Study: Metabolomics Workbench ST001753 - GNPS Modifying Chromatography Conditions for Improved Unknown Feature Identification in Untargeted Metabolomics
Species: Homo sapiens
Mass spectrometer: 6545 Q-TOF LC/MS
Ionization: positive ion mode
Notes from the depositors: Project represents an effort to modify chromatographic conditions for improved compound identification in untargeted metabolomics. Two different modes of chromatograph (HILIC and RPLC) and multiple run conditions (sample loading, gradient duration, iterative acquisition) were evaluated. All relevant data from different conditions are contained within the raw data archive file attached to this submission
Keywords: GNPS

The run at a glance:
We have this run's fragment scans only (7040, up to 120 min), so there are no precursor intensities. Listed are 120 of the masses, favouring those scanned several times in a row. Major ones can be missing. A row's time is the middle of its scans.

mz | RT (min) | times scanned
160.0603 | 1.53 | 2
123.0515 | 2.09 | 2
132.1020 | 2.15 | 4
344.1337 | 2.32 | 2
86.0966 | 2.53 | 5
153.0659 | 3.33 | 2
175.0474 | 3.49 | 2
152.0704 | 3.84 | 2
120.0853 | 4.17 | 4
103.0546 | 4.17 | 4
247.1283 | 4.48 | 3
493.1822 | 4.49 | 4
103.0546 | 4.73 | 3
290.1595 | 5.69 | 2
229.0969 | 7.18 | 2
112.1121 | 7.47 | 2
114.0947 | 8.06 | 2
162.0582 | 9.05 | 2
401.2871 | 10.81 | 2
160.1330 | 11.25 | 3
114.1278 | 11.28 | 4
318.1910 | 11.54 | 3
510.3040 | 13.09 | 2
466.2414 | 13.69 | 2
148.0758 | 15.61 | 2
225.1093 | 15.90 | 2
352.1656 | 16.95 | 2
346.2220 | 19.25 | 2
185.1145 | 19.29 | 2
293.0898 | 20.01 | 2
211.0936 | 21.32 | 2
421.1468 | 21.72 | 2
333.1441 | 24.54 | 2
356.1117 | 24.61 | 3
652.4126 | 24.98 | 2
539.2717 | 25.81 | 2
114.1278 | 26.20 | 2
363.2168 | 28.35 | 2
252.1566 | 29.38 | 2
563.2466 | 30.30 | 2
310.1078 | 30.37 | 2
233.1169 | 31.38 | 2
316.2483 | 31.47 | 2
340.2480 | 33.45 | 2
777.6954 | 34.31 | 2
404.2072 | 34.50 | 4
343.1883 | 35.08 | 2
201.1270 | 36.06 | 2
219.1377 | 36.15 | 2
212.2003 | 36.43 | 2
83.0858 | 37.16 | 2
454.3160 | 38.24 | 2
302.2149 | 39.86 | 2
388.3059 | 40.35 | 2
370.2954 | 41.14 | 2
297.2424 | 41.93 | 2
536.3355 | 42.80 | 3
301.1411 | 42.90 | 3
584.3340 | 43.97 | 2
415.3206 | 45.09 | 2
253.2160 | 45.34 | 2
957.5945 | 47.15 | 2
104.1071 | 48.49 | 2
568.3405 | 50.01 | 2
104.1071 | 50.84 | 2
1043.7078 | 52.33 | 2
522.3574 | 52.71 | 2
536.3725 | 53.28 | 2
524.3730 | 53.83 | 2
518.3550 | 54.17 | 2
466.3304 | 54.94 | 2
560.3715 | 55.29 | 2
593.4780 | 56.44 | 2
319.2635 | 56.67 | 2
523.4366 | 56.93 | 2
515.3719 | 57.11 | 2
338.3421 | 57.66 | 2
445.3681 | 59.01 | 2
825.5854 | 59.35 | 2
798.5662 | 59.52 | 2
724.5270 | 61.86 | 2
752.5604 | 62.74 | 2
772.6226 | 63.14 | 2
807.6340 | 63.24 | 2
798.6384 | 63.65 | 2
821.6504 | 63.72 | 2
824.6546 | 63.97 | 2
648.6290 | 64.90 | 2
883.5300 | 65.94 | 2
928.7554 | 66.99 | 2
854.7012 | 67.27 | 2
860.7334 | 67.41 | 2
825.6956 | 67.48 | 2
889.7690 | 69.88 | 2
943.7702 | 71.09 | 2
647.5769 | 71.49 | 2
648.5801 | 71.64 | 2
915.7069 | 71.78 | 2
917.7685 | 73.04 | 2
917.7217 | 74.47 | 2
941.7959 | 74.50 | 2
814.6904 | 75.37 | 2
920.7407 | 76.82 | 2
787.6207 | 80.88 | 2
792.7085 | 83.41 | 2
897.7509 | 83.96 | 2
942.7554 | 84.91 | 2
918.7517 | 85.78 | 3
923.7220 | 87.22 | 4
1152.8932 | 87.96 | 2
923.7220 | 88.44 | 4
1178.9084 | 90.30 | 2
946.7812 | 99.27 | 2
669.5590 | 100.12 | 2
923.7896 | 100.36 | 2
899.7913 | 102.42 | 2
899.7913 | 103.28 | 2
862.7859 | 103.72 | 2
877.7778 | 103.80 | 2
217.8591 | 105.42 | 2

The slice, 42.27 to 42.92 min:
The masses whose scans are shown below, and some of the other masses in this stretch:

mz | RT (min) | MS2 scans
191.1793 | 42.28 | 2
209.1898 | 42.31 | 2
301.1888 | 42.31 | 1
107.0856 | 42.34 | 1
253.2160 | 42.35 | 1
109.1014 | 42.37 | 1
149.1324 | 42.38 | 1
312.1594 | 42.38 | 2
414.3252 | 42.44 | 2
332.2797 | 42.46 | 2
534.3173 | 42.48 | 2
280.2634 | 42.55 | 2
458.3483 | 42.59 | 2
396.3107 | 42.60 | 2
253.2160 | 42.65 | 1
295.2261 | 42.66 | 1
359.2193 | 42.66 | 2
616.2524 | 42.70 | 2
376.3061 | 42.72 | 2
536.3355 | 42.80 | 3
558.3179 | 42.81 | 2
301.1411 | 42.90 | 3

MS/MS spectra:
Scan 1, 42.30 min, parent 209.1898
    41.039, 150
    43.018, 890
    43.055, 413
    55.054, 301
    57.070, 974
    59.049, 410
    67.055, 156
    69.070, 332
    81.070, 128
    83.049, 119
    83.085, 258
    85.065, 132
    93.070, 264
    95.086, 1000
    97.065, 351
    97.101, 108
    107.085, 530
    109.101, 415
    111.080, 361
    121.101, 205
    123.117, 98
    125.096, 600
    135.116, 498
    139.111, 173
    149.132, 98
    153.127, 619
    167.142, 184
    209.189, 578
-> The ion is C14H25O+. (p = 1.00).
Peak assignments:
- m/z 41.039 C3H5+
- m/z 43.018 C2H3O+
- m/z 43.055 C3H7+
- m/z 55.054 C4H7+
- m/z 57.070 C4H9+
- m/z 59.049 C3H7O+
- m/z 67.055 C5H7+
- m/z 69.070 C5H9+
- m/z 81.070 C6H9+
- m/z 83.049 C5H7O+
- m/z 83.085 C6H11+
- m/z 85.065 C5H9O+
- m/z 93.070 C7H9+
- m/z 95.086 C7H11+
- m/z 97.065 C6H9O+
- m/z 97.101 C7H13+
- m/z 107.085 C8H11+
- m/z 109.101 C8H13+
- m/z 111.080 C7H11O+
- m/z 121.101 C9H13+
- m/z 123.117 C9H15+
- m/z 125.096 C8H13O+
- m/z 135.116 C10H15+
- m/z 139.111 C9H15O+
- m/z 149.132 C11H17+
- m/z 153.127 C10H17O+
- m/z 167.142 C11H19O+
- m/z 209.189 precursor

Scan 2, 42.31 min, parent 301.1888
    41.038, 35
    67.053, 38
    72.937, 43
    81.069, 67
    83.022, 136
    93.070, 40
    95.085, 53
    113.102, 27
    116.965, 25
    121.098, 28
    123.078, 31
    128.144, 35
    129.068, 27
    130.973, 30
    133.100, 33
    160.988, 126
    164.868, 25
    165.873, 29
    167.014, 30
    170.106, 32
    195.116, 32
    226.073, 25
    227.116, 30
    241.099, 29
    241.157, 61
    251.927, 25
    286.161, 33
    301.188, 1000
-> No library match. No formula scored well. Small ions: 133.100 C10H13+, 95.085 C7H11+, 93.070 C7H9+, 81.069 C6H9+, 41.038 C3H5+.

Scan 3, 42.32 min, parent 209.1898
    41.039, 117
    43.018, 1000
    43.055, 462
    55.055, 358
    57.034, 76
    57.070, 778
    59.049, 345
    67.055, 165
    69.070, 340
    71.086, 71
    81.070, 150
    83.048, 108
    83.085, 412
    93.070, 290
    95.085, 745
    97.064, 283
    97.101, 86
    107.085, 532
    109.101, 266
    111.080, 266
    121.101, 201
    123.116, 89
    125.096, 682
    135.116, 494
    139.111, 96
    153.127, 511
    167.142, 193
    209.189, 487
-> The ion is C14H25O+. (p = 1.00).
Peak assignments:
- m/z 41.039 C3H5+
- m/z 43.018 C2H3O+
- m/z 43.055 C3H7+
- m/z 55.055 C4H7+
- m/z 57.034 C3H5O+
- m/z 57.070 C4H9+
- m/z 59.049 C3H7O+
- m/z 67.055 C5H7+
- m/z 69.070 C5H9+
- m/z 71.086 C5H11+
- m/z 81.070 C6H9+
- m/z 83.048 C5H7O+
- m/z 83.085 C6H11+
- m/z 93.070 C7H9+
- m/z 95.085 C7H11+
- m/z 97.064 C6H9O+
- m/z 97.101 C7H13+
- m/z 107.085 C8H11+
- m/z 109.101 C8H13+
- m/z 111.080 C7H11O+
- m/z 121.101 C9H13+
- m/z 123.116 C9H15+
- m/z 125.096 C8H13O+
- m/z 135.116 C10H15+
- m/z 139.111 C9H15O+
- m/z 153.127 C10H17O+
- m/z 209.189 precursor

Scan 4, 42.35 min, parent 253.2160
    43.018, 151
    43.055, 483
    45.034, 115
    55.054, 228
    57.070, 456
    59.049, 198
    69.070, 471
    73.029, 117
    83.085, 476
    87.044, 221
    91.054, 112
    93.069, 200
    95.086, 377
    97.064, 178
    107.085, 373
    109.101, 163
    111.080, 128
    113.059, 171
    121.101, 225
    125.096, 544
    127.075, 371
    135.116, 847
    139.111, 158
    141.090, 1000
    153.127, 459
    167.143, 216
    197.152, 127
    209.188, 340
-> Likely formula C16H28O2 ([M+H]+, ion C16H29O2+). (p = 0.78).
Peak assignments:
- m/z 43.018 C2H3O+
- m/z 43.055 C3H7+
- m/z 45.034 C2H5O+
- m/z 55.054 C4H7+
- m/z 57.070 C4H9+
- m/z 59.049 C3H7O+
- m/z 69.070 C5H9+
- m/z 73.029 C3H5O2+
- m/z 83.085 C6H11+
- m/z 87.044 C4H7O2+
- m/z 91.054 C7H7+
- m/z 93.069 C7H9+
- m/z 95.086 C7H11+
- m/z 97.064 C6H9O+
- m/z 107.085 C8H11+
- m/z 109.101 C8H13+
- m/z 111.080 C7H11O+
- m/z 113.059 C6H9O2+
- m/z 121.101 C9H13+
- m/z 125.096 C8H13O+
- m/z 127.075 C7H11O2+
- m/z 135.116 C10H15+
- m/z 139.111 C9H15O+
- m/z 141.090 C8H13O2+
- m/z 153.127 C10H17O+
- m/z 167.143 C11H19O+
- m/z 197.152 C12H21O2+

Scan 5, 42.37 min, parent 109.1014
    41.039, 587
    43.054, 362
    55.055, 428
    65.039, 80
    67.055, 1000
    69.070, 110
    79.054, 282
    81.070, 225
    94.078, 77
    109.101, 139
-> The ion is C8H13+. (p = 0.99).
Peak assignments:
- m/z 41.039 C3H5+
- m/z 43.054 C3H7+
- m/z 55.055 C4H7+
- m/z 65.039 C5H5+
- m/z 67.055 C5H7+
- m/z 69.070 C5H9+
- m/z 79.054 C6H7+
- m/z 81.070 C6H9+
- m/z 109.101 precursor

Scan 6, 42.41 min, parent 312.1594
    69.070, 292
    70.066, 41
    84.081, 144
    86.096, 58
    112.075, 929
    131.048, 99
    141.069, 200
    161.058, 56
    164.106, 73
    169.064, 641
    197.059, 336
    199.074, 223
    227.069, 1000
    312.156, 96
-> [M+H]+ of C19H21NO3; a weak lead is Piperettine, O=C(C=CC=CC=Cc1ccc2c(c1)OCO2)N1CCCCC1 or something close to it. (p = 0.53). Class: Benzodioxoles.
Candidates for C19H21NO3 [M+H]+, with the chance of each:
- Piperettine, O=C(C=CC=CC=Cc1ccc2c(c1)OCO2)N1CCCCC1: 0.41
- other: 0.59
Peak assignments:
- m/z 69.070 C5H9+
- m/z 84.081 C5H10N+
- m/z 86.096 C5H12N+
- m/z 112.075 C6H10NO+
- m/z 131.048 C9H7O+
- m/z 141.069 C11H9+
- m/z 164.106 C10H14NO+
- m/z 169.064 C12H9O+
- m/z 197.059 C13H9O2+
- m/z 227.069 C14H11O3+
- m/z 312.156 precursor

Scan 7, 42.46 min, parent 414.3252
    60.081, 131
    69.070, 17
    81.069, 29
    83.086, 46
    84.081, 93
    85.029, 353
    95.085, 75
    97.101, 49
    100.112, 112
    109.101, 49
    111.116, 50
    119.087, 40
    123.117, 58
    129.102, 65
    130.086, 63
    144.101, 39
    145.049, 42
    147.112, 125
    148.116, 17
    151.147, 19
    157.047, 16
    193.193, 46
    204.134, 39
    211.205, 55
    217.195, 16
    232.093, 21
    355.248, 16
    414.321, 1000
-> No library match. No formula scored well. Small ions: 147.112 C6H15N2O2+, 130.086 C6H12NO2+, 129.102 C6H13N2O+, 123.117 C9H15+, 111.116 C8H15+, 109.101 C8H13+, 100.112 C6H14N+, 97.101 C7H13+, 95.085 C7H11+, 85.029 C4H5O2+, 83.086 C6H11+, 81.069 C6H9+, 60.081 C3H10N+. Commonly read as 85.029 (the acylcarnitine marker), though other structures fit.

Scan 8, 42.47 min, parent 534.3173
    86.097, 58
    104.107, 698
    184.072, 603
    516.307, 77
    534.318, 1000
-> Probably PC 18:2, C26H48NO8P, as [M+H]+. (p = 0.88).
Peak assignments:
- m/z 86.097 C5H12N+
- m/z 104.107 C5H14NO+
- m/z 184.072 C5H15NO4P+
- m/z 516.307 C26H47NO7P+
- m/z 534.318 precursor

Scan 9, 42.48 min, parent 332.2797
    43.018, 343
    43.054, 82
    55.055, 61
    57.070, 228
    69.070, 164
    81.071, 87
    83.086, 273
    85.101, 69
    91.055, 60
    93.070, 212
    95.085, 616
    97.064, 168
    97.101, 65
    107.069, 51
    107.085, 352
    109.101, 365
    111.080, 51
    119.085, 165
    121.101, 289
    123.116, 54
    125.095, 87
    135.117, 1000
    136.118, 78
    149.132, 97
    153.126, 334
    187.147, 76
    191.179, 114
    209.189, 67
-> Likely formula C18H34O4 ([M+NH4]+, ion C18H38NO4+). (p = 0.87).
Candidates for C18H34O4 [M+NH4]+, with the chance of each:
- CC(C)CC(C)(C#CC(C)(CC(C)C)OCCO)OCCO: 0.29
- other: 0.71
Peak assignments:
- m/z 43.018 C2H3O+
- m/z 43.054 C3H7+
- m/z 55.055 C4H7+
- m/z 57.070 C4H9+
- m/z 69.070 C5H9+
- m/z 81.071 C6H9+
- m/z 83.086 C6H11+
- m/z 85.101 C6H13+
- m/z 91.055 C7H7+
- m/z 93.070 C7H9+
- m/z 95.085 C7H11+
- m/z 97.064 C6H9O+
- m/z 97.101 C7H13+
- m/z 107.069 C4H11O3+
- m/z 107.085 C8H11+
- m/z 109.101 C8H13+
- m/z 111.080 C7H11O+
- m/z 119.085 C9H11+
- m/z 121.101 C9H13+
- m/z 123.116 C9H15+
- m/z 125.095 C8H13O+
- m/z 135.117 C10H15+
- m/z 149.132 C11H17+
- m/z 153.126 C10H17O+

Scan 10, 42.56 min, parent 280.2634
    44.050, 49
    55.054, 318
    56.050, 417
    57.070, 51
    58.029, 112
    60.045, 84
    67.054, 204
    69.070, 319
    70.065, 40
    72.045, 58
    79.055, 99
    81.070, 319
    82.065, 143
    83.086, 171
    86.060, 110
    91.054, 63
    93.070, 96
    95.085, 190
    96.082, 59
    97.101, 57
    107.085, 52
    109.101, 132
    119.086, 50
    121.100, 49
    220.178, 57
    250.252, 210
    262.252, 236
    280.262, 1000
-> The ion is C18H34NO+. (p = 0.99).
Peak assignments:
- m/z 44.050 C2H6N+
- m/z 55.054 C4H7+
- m/z 56.050 C3H6N+
- m/z 57.070 C4H9+
- m/z 58.029 C2H4NO+
- m/z 60.045 C2H6NO+
- m/z 67.054 C5H7+
- m/z 69.070 C5H9+
- m/z 70.065 C4H8N+
- m/z 72.045 C3H6NO+
- m/z 79.055 C6H7+
- m/z 81.070 C6H9+
- m/z 82.065 C5H8N+
- m/z 83.086 C6H11+
- m/z 86.060 C4H8NO+
- m/z 91.054 C7H7+
- m/z 93.070 C7H9+
- m/z 95.085 C7H11+
- m/z 97.101 C7H13+
- m/z 107.085 C8H11+
- m/z 109.101 C8H13+
- m/z 119.086 C9H11+
- m/z 121.100 C9H13+
- m/z 250.252 C17H32N+
- m/z 262.252 C18H32N+
- m/z 280.262 precursor

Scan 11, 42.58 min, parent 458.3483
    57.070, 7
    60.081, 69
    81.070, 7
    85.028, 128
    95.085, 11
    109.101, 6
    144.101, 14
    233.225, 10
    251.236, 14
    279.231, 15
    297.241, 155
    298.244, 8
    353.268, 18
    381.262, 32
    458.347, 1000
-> Fragments are those of a acylcarnitine. Mass fits CAR 18:1;O2, C25H47NO6, as [M+H]+.
Peak assignments:
- m/z 57.070 C4H9+
- m/z 60.081 C3H10N+
- m/z 81.070 C6H9+
- m/z 85.028 C4H5O2+
- m/z 95.085 C7H11+
- m/z 109.101 C8H13+
- m/z 144.101 C7H14NO2+
- m/z 233.225 C17H29+
- m/z 251.236 C17H31O+
- m/z 279.231 C18H31O2+
- m/z 297.241 C18H33O3+
- m/z 353.268 C21H37O4+
- m/z 381.262 C22H37O5+
- m/z 458.347 precursor

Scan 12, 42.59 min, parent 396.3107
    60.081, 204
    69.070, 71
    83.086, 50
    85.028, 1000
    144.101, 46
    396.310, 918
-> Lipid: CAR 16:2 (C23H41NO4, [M+H]+).
Peak assignments:
- m/z 60.081 C3H10N+
- m/z 69.070 C5H9+
- m/z 83.086 C6H11+
- m/z 85.028 C4H5O2+
- m/z 144.101 C7H14NO2+
- m/z 396.310 precursor

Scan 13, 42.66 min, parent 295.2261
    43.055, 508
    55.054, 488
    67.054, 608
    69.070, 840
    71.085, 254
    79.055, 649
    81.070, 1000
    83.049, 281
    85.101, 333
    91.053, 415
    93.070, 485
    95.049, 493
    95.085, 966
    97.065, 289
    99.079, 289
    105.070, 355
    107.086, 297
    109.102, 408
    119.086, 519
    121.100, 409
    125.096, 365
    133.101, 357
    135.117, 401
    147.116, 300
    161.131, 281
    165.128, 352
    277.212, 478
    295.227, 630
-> The ion is C18H31O3+. (p = 1.00).
Peak assignments:
- m/z 43.055 C3H7+
- m/z 55.054 C4H7+
- m/z 67.054 C5H7+
- m/z 69.070 C5H9+
- m/z 71.085 C5H11+
- m/z 79.055 C6H7+
- m/z 81.070 C6H9+
- m/z 83.049 C5H7O+
- m/z 85.101 C6H13+
- m/z 91.053 C7H7+
- m/z 93.070 C7H9+
- m/z 95.049 C6H7O+
- m/z 95.085 C7H11+
- m/z 97.065 C6H9O+
- m/z 105.070 C8H9+
- m/z 107.086 C8H11+
- m/z 109.102 C8H13+
- m/z 119.086 C9H11+
- m/z 121.100 C9H13+
- m/z 125.096 C8H13O+
- m/z 133.101 C10H13+
- m/z 135.117 C10H15+
- m/z 147.116 C11H15+
- m/z 161.131 C12H17+
- m/z 295.227 precursor

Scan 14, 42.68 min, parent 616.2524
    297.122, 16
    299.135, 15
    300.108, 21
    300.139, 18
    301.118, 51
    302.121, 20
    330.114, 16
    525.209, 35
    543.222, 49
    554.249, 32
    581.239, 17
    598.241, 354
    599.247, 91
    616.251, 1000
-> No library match. No formula scored well. Precursor loses H2O to 598.241.

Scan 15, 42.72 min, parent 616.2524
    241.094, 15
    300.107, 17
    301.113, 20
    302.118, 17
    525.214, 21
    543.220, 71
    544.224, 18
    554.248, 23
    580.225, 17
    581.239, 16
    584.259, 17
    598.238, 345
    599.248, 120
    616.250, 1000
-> The ion is best explained as C33H37F3NO7+.
Peak assignments:
- m/z 300.107 C13H18NO7+
- m/z 554.248 C32H35F3NO4+
- m/z 598.238 C33H35F3NO6+
- m/z 599.248 C33H36F3NO6+•
- m/z 616.250 precursor

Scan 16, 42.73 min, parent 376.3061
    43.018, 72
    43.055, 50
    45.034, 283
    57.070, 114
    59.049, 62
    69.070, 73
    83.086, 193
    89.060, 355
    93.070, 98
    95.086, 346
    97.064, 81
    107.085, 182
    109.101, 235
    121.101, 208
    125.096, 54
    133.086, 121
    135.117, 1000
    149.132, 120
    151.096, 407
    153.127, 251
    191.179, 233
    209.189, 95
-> Likely formula C20H38O5 ([M+NH4]+, ion C20H42NO5+). (p = 0.88).
Peak assignments:
- m/z 43.018 C2H3O+
- m/z 43.055 C3H7+
- m/z 45.034 C2H5O+
- m/z 57.070 C4H9+
- m/z 59.049 C3H7O+
- m/z 69.070 C5H9+
- m/z 83.086 C6H11+
- m/z 93.070 C7H9+
- m/z 95.086 C7H11+
- m/z 97.064 C6H9O+
- m/z 107.085 C8H11+
- m/z 109.101 C8H13+
- m/z 121.101 C9H13+
- m/z 125.096 C8H13O+
- m/z 135.117 C10H15+
- m/z 149.132 C11H17+
- m/z 151.096 C6H15O4+
- m/z 153.127 C10H17O+
- m/z 191.179 C14H23+

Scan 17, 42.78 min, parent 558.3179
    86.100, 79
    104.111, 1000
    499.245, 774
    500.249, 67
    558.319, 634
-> Tentative composition C26H50NNaO8P+. This ion alone may not settle the call.

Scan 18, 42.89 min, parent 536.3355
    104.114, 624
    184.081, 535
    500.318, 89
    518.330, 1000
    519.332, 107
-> Tentative composition C26H51NO8P+.

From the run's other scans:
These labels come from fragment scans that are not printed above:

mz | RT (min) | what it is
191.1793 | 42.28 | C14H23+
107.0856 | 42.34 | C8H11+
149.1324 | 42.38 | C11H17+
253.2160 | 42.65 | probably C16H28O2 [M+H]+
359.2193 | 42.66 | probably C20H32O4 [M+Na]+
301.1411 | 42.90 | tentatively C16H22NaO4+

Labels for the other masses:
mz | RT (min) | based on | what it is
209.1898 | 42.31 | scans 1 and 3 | C14H25O+
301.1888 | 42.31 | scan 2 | unknown
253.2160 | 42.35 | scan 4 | probably C16H28O2 [M+H]+
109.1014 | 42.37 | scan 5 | C8H13+
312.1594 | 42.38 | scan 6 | tentatively Piperettine or an isomer, C19H21NO3 [M+H]+
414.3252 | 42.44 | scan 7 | unknown
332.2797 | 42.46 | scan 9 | probably C18H34O4 [M+NH4]+
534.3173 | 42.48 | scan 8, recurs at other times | likely PC 18:2, C26H48NO8P [M+H]+ (perhaps background, or a peak's tail)
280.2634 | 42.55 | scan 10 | C18H34NO+
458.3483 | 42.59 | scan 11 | CAR 18:1;O2, C25H47NO6 [M+H]+
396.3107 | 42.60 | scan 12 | CAR 16:2, C23H41NO4 [M+H]+
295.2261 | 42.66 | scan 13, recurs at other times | C18H31O3+ (perhaps background, or a peak's tail)
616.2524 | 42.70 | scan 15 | C33H37F3NO7+
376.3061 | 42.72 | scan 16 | probably C20H38O5 [M+NH4]+
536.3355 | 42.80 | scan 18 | tentatively C26H51NO8P+
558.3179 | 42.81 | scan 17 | tentatively C26H50NNaO8P+